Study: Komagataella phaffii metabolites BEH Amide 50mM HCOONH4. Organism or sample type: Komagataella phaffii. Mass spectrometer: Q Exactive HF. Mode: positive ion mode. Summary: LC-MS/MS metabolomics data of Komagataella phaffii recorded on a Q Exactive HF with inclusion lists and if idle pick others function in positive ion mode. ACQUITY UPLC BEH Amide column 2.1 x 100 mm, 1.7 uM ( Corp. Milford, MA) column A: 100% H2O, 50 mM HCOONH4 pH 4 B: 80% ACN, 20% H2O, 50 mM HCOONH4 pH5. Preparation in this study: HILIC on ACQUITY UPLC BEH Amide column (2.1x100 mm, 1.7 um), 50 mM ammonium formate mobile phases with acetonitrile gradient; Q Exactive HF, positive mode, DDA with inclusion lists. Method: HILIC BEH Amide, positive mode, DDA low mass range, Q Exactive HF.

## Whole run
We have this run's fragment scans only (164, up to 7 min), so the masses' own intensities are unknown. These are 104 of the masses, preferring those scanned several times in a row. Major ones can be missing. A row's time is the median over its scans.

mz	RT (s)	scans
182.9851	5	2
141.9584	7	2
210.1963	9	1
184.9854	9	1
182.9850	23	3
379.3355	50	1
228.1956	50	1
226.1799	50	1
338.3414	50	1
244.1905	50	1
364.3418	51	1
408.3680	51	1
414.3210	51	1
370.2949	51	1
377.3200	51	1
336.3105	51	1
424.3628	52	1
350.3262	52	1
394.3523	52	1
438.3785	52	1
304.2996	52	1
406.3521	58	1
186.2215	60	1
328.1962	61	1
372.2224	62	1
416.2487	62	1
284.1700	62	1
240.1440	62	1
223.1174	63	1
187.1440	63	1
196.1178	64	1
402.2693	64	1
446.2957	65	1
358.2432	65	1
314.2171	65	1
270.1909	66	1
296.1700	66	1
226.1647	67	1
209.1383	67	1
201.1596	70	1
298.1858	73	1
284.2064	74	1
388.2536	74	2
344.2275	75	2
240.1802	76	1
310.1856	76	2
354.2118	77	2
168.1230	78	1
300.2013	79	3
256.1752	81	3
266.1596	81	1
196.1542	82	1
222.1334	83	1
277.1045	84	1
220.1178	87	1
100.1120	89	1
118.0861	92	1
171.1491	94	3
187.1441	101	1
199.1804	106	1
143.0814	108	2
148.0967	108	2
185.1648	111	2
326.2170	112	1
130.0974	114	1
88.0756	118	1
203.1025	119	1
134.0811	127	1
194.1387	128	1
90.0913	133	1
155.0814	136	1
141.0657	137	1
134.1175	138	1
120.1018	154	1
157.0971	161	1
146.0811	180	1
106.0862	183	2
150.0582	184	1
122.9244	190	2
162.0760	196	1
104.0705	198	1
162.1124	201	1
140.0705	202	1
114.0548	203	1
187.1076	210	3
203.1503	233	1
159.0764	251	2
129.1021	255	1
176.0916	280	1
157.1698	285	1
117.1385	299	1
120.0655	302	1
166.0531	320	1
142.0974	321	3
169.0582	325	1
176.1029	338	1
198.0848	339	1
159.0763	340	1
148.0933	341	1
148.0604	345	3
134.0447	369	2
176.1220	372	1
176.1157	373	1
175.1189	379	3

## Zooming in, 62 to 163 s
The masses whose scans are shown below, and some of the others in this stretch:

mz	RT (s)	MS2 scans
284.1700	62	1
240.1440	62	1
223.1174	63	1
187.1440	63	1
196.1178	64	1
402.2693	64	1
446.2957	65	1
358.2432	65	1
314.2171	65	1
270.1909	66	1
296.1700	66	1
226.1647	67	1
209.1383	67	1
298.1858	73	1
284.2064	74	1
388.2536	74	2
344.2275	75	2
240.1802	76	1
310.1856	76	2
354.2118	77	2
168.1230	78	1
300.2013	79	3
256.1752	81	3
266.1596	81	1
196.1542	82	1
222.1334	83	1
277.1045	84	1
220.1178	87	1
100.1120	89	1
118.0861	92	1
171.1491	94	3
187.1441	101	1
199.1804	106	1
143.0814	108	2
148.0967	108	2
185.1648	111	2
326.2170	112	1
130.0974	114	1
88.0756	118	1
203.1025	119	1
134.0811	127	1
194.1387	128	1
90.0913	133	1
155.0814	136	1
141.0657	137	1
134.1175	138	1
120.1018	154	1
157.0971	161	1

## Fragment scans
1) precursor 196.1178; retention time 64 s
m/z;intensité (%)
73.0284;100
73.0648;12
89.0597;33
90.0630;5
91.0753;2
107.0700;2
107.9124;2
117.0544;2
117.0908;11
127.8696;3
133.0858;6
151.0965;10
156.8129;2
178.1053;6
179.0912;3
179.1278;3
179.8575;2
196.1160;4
The ion is C7H18NO5+.
Peak assignments: m/z 73.0284 C3H5O2+; m/z 73.0648 C4H9O+; m/z 89.0597 C4H9O2+; m/z 117.0908 C6H13O2+ (CH5NO3 lost); m/z 133.0858 C6H13O3+ (CH5NO2 lost); m/z 151.0965 C6H15O4+ (CH3NO lost); m/z 196.1160 C7H18NO5+ (precursor)

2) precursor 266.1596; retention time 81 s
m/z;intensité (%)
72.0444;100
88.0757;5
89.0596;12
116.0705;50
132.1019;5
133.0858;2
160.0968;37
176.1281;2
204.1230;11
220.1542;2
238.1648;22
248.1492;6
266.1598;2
Ion C11H24NO6+, likely [M+H]+ of C11H23NO6; structure open.
Ranked candidates for C11H23NO6 [M+H]+: O=CNCCOCCOCCOCCOCCO (in silico) 0.19; none of these 0.81
Peak assignments: m/z 72.0444 C3H6NO+; m/z 88.0757 C4H10NO+; m/z 89.0596 C4H9O2+; m/z 116.0705 C5H10NO2+; m/z 132.1019 C6H14NO2+; m/z 160.0968 C7H14NO3+; m/z 204.1230 C9H18NO4+ (C2H6O2 lost); m/z 238.1648 C10H24NO5+ (CO lost); m/z 248.1492 C11H22NO5+ (H2O lost); m/z 266.1598 C11H24NO6+ (precursor)

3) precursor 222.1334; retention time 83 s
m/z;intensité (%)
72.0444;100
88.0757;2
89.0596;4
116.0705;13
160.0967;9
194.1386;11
The ion is C9H20NO5+. Class: Carboxylic acids and derivatives.
Peak assignments: m/z 72.0444 C3H6NO+; m/z 116.0705 C5H10NO2+; m/z 160.0967 C7H14NO3+ (C2H6O2 lost); m/z 194.1386 C8H20NO4+ (CO lost)

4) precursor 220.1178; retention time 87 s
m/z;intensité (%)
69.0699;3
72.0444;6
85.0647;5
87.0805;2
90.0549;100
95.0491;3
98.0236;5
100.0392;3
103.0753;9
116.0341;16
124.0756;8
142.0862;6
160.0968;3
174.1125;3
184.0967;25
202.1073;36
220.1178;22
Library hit: pantothenic acid; C9H17NO5; [M+H]+; O=C(NCCC(=O)O)C(O)C(C)(C)CO. Regioisomers cannot be ruled out by MS2. Compound class: Organooxygen compounds.
Peak assignments: m/z 69.0699 C5H9+; m/z 72.0444 C3H6NO+; m/z 85.0647 C5H9O+; m/z 87.0805 C5H11O+; m/z 90.0549 C3H8NO2+; m/z 95.0491 C6H7O+; m/z 98.0236 C4H4NO2+; m/z 100.0392 C4H6NO2+; m/z 103.0753 C5H11O2+ (*C(O)C(C)(C)CO); m/z 116.0341 C4H6NO3+ (*C(=O)NCCC(=O)O); m/z 124.0756 C7H10NO+; m/z 142.0862 C7H12NO2+ (C2H6O3 lost); m/z 160.0968 C7H14NO3+ (*CNC(=O)C(O)C(C)(C)CO); m/z 174.1125 C8H16NO3+ (CH2O2 lost); m/z 184.0967 C9H14NO3+ (2 H2O lost); m/z 202.1073 C9H16NO4+ (H2O lost); m/z 220.1178 C9H18NO5+ (precursor)

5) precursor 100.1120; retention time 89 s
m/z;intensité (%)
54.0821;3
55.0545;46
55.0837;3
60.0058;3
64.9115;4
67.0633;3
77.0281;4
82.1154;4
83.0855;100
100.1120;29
The ion is C6H14N+. Class: Organonitrogen compounds.
Peak assignments: m/z 55.0545 C4H7+ (C2H7N lost); m/z 83.0855 C6H11+ (NH3 lost); m/z 100.1120 C6H14N+ (precursor)

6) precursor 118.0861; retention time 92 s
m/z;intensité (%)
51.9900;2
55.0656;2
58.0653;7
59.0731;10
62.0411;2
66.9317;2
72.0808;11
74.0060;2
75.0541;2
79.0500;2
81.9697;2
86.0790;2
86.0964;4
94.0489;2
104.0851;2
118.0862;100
The ion is C5H12NO2+. Class: Carboxylic acids and derivatives.
Peak assignments: m/z 58.0653 C3H8N+ (C2H4O2 lost); m/z 72.0808 C4H10N+ (CH2O2 lost); m/z 118.0862 C5H12NO2+ (precursor)

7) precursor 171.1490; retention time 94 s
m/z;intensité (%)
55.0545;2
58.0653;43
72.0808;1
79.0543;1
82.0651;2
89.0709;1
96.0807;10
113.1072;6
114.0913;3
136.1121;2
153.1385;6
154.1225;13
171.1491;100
Ion C9H19N2O+, likely [M+H]+ of C9H18N2O; structure open.
Ranked candidates for C9H18N2O [M+H]+: CC1(C)CC(=NO)CC(C)(C)N1 0.38; none of these 0.62
Peak assignments: m/z 58.0653 C3H8N+; m/z 96.0807 C6H10N+ (C3H9NO lost); m/z 113.1072 C6H13N2+ (C3H6O lost); m/z 114.0913 C6H12NO+ (C3H7N lost); m/z 153.1385 C9H17N2+ (H2O lost); m/z 154.1225 C9H16NO+ (NH3 lost); m/z 171.1491 C9H19N2O+ (precursor)

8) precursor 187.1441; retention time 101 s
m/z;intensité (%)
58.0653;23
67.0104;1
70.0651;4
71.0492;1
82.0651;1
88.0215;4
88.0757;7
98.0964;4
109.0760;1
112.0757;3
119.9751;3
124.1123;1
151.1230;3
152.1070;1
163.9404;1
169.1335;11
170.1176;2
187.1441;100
The ion is C9H19N2O2+.
Peak assignments: m/z 58.0653 C3H8N+; m/z 70.0651 C4H8N+; m/z 71.0492 C4H7O+; m/z 82.0651 C5H8N+; m/z 88.0757 C4H10NO+ (C5H9NO lost); m/z 98.0964 C6H12N+ (C3H7NO2 lost); m/z 109.0760 C6H9N2+; m/z 112.0757 C6H10NO+ (C3H9NO lost); m/z 124.1123 C8H14N+ (CH5NO2 lost); m/z 151.1230 C9H15N2+ (2 H2O lost); m/z 152.1070 C9H14NO+ (H2O + NH3 lost); m/z 169.1335 C9H17N2O+ (H2O lost); m/z 170.1176 C9H16NO2+ (NH3 lost); m/z 187.1441 C9H19N2O2+ (precursor)

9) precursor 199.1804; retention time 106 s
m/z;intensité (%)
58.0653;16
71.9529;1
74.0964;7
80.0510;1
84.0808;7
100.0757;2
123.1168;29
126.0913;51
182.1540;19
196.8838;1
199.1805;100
Likely N-(2,2,6,6-tetramethylpiperidin-4-yl)acetamide, CC(=O)NC1CC(C)(C)NC(C)(C)C1 (C11H22N2O, [M+H]+). Class: Piperidines.
Ranked candidates for C11H22N2O [M+H]+: N-(2,2,6,6-tetramethylpiperidin-4-yl)acetamide, CC(=O)NC1CC(C)(C)NC(C)(C)C1 0.75; none of these 0.25
Peak assignments: m/z 58.0653 C3H8N+; m/z 74.0964 C4H12N+; m/z 84.0808 C5H10N+ tetrahydropyridinium (piperidine type); m/z 123.1168 C9H15+ (C2H8N2O lost); m/z 126.0913 C7H12NO+ (C4H11N lost); m/z 182.1540 C11H20NO+ (NH3 lost); m/z 199.1805 C11H23N2O+ (precursor)

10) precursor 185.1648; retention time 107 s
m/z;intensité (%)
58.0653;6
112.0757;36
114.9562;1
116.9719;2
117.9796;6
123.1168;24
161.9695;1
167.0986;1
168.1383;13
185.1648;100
The ion is C10H21N2O+.
Peak assignments: m/z 58.0653 C3H8N+; m/z 112.0757 C6H10NO+ (C4H11N lost); m/z 123.1168 C9H15+ (CH6N2O lost); m/z 168.1383 C10H18NO+ (NH3 lost); m/z 185.1648 C10H21N2O+ (precursor)

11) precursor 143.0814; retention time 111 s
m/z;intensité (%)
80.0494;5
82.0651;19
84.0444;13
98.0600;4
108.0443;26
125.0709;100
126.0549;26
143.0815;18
Ion C6H11N2O2+, likely [M+H]+ of C6H10N2O2; structure open.
Peak assignments: m/z 80.0494 C5H6N+ (CH5NO2 lost); m/z 82.0651 C5H8N+ (CH3NO2 lost); m/z 84.0444 C4H6NO+ (C2H5NO lost); m/z 98.0600 C5H8NO+ (CH3NO lost); m/z 108.0443 C6H6NO+ (H2O + NH3 lost); m/z 125.0709 C6H9N2O+ (H2O lost); m/z 126.0549 C6H8NO2+ (NH3 lost); m/z 143.0815 C6H11N2O2+ (precursor)

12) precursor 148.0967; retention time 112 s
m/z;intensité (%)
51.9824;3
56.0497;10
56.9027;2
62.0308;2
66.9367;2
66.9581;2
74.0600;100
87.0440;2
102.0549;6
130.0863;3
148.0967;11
The ion is C6H14NO3+.
Peak assignments: m/z 56.0497 C3H6N+ (C3H8O3 lost); m/z 74.0600 C3H8NO+ (C3H6O2 lost); m/z 102.0549 C4H8NO2+ (C2H6O lost); m/z 148.0967 C6H14NO3+ (precursor)

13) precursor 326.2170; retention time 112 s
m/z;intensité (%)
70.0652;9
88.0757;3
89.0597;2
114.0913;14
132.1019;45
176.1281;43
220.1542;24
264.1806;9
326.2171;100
Ion C14H32NO7+, likely [M+H]+ of C14H31NO7; structure open.
Ranked candidates for C14H31NO7 [M+H]+: OCCOCCOCCNCCOCCOCCOCCO 0.41; OCCOCCOCCN(CCOCCO)CCOCCO 0.21; 2-[bis[2-[2-(2-hydroxyethoxy)ethoxy]ethyl]amino]ethanol, OCCOCCOCCN(CCO)CCOCCOCCO 0.12; OCCOCCNCCOCCOCCOCCOCCO 0.04; OCCOCCOCCOCCN(CCO)CCOCCO 0.04; none of these 0.18
Peak assignments: m/z 70.0652 C4H8N+; m/z 88.0757 C4H10NO+; m/z 89.0597 C4H9O2+; m/z 114.0913 C6H12NO+; m/z 132.1019 C6H14NO2+; m/z 176.1281 C8H18NO3+; m/z 220.1542 C10H22NO4+; m/z 264.1806 C12H26NO5+ (C2H6O2 lost); m/z 326.2171 C14H32NO7+ (precursor)

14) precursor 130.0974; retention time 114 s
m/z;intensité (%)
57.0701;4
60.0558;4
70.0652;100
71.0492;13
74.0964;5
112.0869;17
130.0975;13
Ion C5H12N3O+, likely [M+H]+ of C5H11N3O; structure open.
Ranked candidates for C5H11N3O [M+H]+: 4-guanidinobutanal, N=C(N)NCCCC=O 0.30; 2-hydroxypyrrolidine-1-carboximidamide, N=C(N)N1CCCC1O 0.15; none of these 0.55
Peak assignments: m/z 57.0701 C4H9+ (CH3N3O lost); m/z 70.0652 C4H8N+ (CH4N2O lost); m/z 71.0492 C4H7O+ (CH5N3 lost); m/z 74.0964 C4H12N+ (CN2O lost); m/z 112.0869 C5H10N3+ (H2O lost); m/z 130.0975 C5H12N3O+ (precursor)

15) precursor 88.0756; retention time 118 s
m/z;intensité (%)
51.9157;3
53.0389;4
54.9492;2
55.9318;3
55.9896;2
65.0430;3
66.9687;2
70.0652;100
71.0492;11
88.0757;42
Ion C4H10NO+, likely [M+H]+ of C4H9NO; structure open.
Ranked candidates for C4H9NO [M+H]+: 3-iminobutan-2-ol, CC(=N)C(C)O 0.13; 4-iminobutan-2-ol, CC(O)CC=N 0.08; 4-iminobutan-1-ol, N=CCCCO 0.05; none of these 0.74
Peak assignments: m/z 70.0652 C4H8N+ (H2O lost); m/z 71.0492 C4H7O+ (NH3 lost); m/z 88.0757 C4H10NO+ (precursor)

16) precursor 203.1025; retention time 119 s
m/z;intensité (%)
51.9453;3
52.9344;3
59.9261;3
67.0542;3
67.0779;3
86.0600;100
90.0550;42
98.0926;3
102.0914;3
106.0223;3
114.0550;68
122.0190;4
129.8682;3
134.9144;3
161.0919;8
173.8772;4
[M+H]+ of C8H14N2O4; a weak lead is 2-[[(2S)-2-acetamidopropanoyl]amino]propanoic acid, CC(=O)NC(C)C(=O)NC(C)C(=O)O or something close to it.
Peak assignments: m/z 86.0600 C4H8NO+; m/z 90.0550 C3H8NO2+; m/z 114.0550 C5H8NO2+ (C3H7NO2 lost); m/z 161.0919 C6H13N2O3+ (C2H2O lost)

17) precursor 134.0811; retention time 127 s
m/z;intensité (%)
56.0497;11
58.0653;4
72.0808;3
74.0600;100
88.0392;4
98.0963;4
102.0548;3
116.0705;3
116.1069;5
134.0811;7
The ion is C5H12NO3+.
Peak assignments: m/z 56.0497 C3H6N+ (C2H6O3 lost); m/z 58.0653 C3H8N+ (C2H4O3 lost); m/z 74.0600 C3H8NO+ (C2H4O2 lost); m/z 134.0811 C5H12NO3+ (precursor)

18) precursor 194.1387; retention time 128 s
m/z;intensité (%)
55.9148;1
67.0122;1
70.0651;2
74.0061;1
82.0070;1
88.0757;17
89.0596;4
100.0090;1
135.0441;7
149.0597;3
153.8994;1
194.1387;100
Ion C8H20NO4+, likely [M+H]+ of C8H19NO4; structure open.
Ranked candidates for C8H19NO4 [M+H]+: 2-[2-[2-(2-aminoethoxy)ethoxy]ethoxy]ethanol, NCCOCCOCCOCCO 0.12; 2-[2-[2-(2-hydroxyethoxy)ethoxy]ethylamino]ethanol, OCCNCCOCCOCCO 0.11; none of these 0.77
Peak assignments: m/z 70.0651 C4H8N+; m/z 88.0757 C4H10NO+; m/z 89.0596 C4H9O2+; m/z 194.1387 C8H20NO4+ (precursor)

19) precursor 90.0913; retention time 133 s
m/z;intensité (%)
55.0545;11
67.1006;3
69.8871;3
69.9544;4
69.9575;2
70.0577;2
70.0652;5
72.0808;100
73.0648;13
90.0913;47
Ion C4H12NO+, likely [M+H]+ of C4H11NO; structure open. Class: Organonitrogen compounds.
Ranked candidates for C4H11NO [M+H]+: Dimethylethanolamine, CN(C)CCO 0.40; 4-Amino-1-butanol, NCCCCO 0.09; 3-aminobutan-2-ol, CC(N)C(C)O 0.04; none of these 0.47
Peak assignments: m/z 55.0545 C4H7+ (H2O + NH3 lost); m/z 72.0808 C4H10N+ (H2O lost); m/z 73.0648 C4H9O+ (NH3 lost); m/z 90.0913 C4H12NO+ (precursor)

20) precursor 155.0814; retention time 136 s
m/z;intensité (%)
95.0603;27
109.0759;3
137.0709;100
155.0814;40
Ion C7H11N2O2+, likely [M+H]+ of C7H10N2O2; structure open.
Peak assignments: m/z 95.0603 C5H7N2+ (C2H4O2 lost); m/z 137.0709 C7H9N2O+ (H2O lost); m/z 155.0814 C7H11N2O2+ (precursor)

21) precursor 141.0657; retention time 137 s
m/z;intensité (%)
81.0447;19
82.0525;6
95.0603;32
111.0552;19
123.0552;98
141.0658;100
Ion C6H9N2O2+, likely [M+H]+ of C6H8N2O2; structure open.
Ranked candidates for C6H8N2O2 [M+H]+: 2-hydroxy-3-(1H-imidazol-5-yl)propanal, O=CC(O)Cc1cnc[nH]1 0.41; imidazole propionate, O=C(O)CCc1c[nH]cn1 0.03; none of these 0.56
Peak assignments: m/z 81.0447 C4H5N2+ (C2H4O2 lost); m/z 95.0603 C5H7N2+ (CH2O2 lost); m/z 111.0552 C5H7N2O+ (CH2O lost); m/z 123.0552 C6H7N2O+ (H2O lost); m/z 141.0658 C6H9N2O2+ (precursor)

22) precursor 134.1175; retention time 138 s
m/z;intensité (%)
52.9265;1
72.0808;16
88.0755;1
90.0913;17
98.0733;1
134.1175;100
The ion is C6H16NO2+. Class: Organonitrogen compounds.
Ranked candidates: bis(2-hydroxyethyl)-dimethylazanium, C[N+](C)(CCO)CCO as [M]+ 0.46; Ethyl diethanolamine, CCN(CCO)CCO as [M+H]+ 0.03; none of these 0.51
Peak assignments: m/z 72.0808 C4H10N+ (C2H6O2 lost); m/z 88.0755 C4H10NO+ (C2H6O lost); m/z 90.0913 C4H12NO+ (C2H4O lost); m/z 134.1175 C6H16NO2+ (precursor)

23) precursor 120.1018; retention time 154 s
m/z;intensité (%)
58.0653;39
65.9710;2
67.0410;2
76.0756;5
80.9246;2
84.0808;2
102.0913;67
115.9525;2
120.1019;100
Likely Methyldiethanolamine, CN(CCO)CCO (C5H13NO2, [M+H]+). Class: Organonitrogen compounds.
Ranked candidates for C5H13NO2 [M+H]+: Methyldiethanolamine, CN(CCO)CCO 0.70; none of these 0.30
Peak assignments: m/z 58.0653 C3H8N+ (C2H6O2 lost); m/z 76.0756 C3H10NO+ (C2H4O lost); m/z 102.0913 C5H12NO+ (H2O lost); m/z 120.1019 C5H14NO2+ (precursor)

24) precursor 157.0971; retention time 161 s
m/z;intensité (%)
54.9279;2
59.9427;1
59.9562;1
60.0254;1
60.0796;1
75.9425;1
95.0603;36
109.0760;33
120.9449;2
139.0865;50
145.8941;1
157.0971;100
Ion C7H13N2O2+, likely [M+H]+ of C7H12N2O2; structure open.
Ranked candidates for C7H12N2O2 [M+H]+: Cn1cncc1CC(O)CO (in silico) 0.12; Cc1[nH]cnc1CC(O)CO (in silico) 0.03; Cn1cnc(CC(O)CO)c1 (in silico) 0.03; none of these 0.82
Peak assignments: m/z 95.0603 C5H7N2+ (C2H6O2 lost); m/z 109.0760 C6H9N2+ (CH4O2 lost); m/z 139.0865 C7H11N2O+ (H2O lost); m/z 157.0971 C7H13N2O2+ (precursor)

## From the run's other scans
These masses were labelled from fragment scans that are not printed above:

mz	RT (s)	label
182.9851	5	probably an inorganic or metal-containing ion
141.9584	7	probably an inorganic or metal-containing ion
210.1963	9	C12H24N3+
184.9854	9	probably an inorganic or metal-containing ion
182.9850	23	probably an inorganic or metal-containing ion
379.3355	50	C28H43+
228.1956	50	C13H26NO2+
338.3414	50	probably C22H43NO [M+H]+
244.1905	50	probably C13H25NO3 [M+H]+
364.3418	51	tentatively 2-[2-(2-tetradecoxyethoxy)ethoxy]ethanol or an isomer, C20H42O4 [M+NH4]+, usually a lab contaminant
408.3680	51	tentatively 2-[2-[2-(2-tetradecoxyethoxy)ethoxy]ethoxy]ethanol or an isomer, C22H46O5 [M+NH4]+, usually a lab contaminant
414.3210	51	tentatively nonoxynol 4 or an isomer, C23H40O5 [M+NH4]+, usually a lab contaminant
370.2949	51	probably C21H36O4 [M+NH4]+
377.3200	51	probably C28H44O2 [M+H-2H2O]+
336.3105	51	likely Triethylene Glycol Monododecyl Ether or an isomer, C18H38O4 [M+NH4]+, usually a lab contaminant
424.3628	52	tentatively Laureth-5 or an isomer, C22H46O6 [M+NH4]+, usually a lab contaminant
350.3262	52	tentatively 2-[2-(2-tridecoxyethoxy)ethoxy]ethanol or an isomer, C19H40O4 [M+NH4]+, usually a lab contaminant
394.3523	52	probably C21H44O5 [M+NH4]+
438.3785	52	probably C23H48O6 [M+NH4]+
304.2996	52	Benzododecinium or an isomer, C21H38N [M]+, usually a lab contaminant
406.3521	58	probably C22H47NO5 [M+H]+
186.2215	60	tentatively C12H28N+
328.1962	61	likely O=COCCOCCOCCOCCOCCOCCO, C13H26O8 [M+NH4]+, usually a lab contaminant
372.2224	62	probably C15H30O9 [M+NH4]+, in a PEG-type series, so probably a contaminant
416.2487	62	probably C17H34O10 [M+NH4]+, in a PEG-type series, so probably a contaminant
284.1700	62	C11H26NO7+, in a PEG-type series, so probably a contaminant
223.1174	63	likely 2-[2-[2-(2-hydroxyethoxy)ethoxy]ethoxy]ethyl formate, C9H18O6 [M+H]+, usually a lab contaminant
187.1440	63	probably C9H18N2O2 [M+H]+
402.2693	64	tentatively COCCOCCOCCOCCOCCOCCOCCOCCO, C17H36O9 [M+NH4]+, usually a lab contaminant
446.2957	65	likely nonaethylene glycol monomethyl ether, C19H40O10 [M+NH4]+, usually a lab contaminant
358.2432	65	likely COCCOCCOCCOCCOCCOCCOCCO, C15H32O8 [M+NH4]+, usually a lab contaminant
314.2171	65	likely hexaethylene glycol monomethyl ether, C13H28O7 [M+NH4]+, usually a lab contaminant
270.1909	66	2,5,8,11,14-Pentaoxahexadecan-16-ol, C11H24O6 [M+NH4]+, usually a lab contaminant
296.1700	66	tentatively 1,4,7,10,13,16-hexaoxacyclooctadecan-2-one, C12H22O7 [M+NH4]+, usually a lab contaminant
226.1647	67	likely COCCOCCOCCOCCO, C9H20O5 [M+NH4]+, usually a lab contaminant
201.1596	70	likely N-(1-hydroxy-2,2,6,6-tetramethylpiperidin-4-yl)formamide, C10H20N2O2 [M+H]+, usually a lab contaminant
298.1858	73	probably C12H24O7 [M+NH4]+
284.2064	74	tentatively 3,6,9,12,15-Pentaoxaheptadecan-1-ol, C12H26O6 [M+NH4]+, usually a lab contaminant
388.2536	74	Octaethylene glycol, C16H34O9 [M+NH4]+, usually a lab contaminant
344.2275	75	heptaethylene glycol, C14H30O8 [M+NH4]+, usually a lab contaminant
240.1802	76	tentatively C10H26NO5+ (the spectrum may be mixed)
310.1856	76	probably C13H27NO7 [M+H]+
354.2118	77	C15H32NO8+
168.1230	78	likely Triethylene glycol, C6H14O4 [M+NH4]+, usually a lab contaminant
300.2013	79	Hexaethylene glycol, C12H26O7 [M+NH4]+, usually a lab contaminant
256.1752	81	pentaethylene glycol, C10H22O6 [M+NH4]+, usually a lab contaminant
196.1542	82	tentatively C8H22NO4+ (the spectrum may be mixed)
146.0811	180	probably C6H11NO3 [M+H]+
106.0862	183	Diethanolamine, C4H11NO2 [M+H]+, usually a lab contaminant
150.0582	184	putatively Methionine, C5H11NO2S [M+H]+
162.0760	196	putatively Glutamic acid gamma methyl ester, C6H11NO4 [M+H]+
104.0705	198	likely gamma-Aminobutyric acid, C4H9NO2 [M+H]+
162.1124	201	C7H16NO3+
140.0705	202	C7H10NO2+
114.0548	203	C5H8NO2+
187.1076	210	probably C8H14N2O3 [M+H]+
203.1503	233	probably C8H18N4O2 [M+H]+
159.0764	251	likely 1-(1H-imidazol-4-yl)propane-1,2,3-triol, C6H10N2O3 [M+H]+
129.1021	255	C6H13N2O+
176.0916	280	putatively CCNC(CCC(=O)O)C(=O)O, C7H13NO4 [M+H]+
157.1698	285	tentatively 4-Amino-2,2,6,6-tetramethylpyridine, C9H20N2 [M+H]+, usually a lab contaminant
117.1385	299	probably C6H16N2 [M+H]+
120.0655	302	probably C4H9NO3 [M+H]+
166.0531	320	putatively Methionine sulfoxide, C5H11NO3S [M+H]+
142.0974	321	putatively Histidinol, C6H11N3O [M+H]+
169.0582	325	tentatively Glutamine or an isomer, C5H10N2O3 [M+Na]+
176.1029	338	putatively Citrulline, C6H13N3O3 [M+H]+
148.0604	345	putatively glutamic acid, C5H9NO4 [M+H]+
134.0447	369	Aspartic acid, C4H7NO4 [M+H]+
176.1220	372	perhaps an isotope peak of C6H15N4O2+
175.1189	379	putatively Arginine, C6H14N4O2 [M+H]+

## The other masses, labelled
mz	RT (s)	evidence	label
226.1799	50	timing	probably [M+H-H2O]+ of the molecule that gives 244.1905 (C13H25NO3)
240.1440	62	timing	probably [M+NH4]+ of the molecule that gives 223.1174 (C9H18O6), usually a lab contaminant
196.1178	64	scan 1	C7H18NO5+, in a PEG-type series, so probably a contaminant
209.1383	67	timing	probably [M+H]+ of the molecule that gives 226.1647 (likely COCCOCCOCCOCCO), usually a lab contaminant
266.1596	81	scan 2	probably C11H23NO6 [M+H]+
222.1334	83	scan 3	C9H20NO5+
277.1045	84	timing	probably [M+K]+ of the molecule that gives 256.1752 (pentaethylene glycol), usually a lab contaminant
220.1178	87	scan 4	putatively pantothenic acid, C9H17NO5 [M+H]+
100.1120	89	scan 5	C6H14N+
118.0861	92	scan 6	C5H12NO2+
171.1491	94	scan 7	probably C9H18N2O [M+H]+
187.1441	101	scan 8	C9H19N2O2+
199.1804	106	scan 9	likely N-(2,2,6,6-tetramethylpiperidin-4-yl)acetamide, C11H22N2O [M+H]+, usually a lab contaminant
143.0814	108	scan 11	probably C6H10N2O2 [M+H]+
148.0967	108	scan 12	C6H14NO3+
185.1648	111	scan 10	C10H21N2O+
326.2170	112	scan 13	probably C14H31NO7 [M+H]+
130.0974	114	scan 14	probably C5H11N3O [M+H]+
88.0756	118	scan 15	probably C4H9NO [M+H]+
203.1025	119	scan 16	tentatively 2-[[(2S)-2-acetamidopropanoyl]amino]propanoic acid or an isomer, C8H14N2O4 [M+H]+
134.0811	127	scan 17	C5H12NO3+
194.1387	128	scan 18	probably C8H19NO4 [M+H]+
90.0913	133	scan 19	probably C4H11NO [M+H]+
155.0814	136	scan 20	probably C7H10N2O2 [M+H]+
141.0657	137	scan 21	probably C6H8N2O2 [M+H]+
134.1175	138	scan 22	C6H16NO2+
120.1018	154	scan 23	likely Methyldiethanolamine, C5H13NO2 [M+H]+, usually a lab contaminant
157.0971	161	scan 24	probably C7H12N2O2 [M+H]+
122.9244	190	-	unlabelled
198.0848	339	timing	probably [M+Na]+ of the molecule that gives 176.1029 (putatively Citrulline)
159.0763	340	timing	probably [M+H-NH3]+ of the molecule that gives 176.1029 (putatively Citrulline)
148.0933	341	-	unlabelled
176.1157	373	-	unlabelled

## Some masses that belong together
- At 50 s, 2 masses probably come from one molecule, C13H25NO3: 244.1905 [M+H]+ and 226.1799 [M+H-H2O]+.
- At 63 s, 2 masses probably come from one molecule, likely 2-[2-[2-(2-hydroxyethoxy)ethoxy]ethoxy]ethyl formate (C9H18O6), usually a lab contaminant: 223.1174 [M+H]+ and 240.1440 [M+NH4]+.
- At 67 s, 2 masses probably come from one molecule, likely COCCOCCOCCOCCO (C9H20O5), usually a lab contaminant: 226.1647 [M+NH4]+ and 209.1383 [M+H]+.
- At 81 s, 2 masses probably come from one molecule, pentaethylene glycol (C10H22O6), usually a lab contaminant: 256.1752 [M+NH4]+ and 277.1045 [M+K]+.
- At 338 s, 3 masses probably come from one molecule, putatively Citrulline (C6H13N3O3): 176.1029 [M+H]+, 198.0848 [M+Na]+ and 159.0763 [M+H-NH3]+.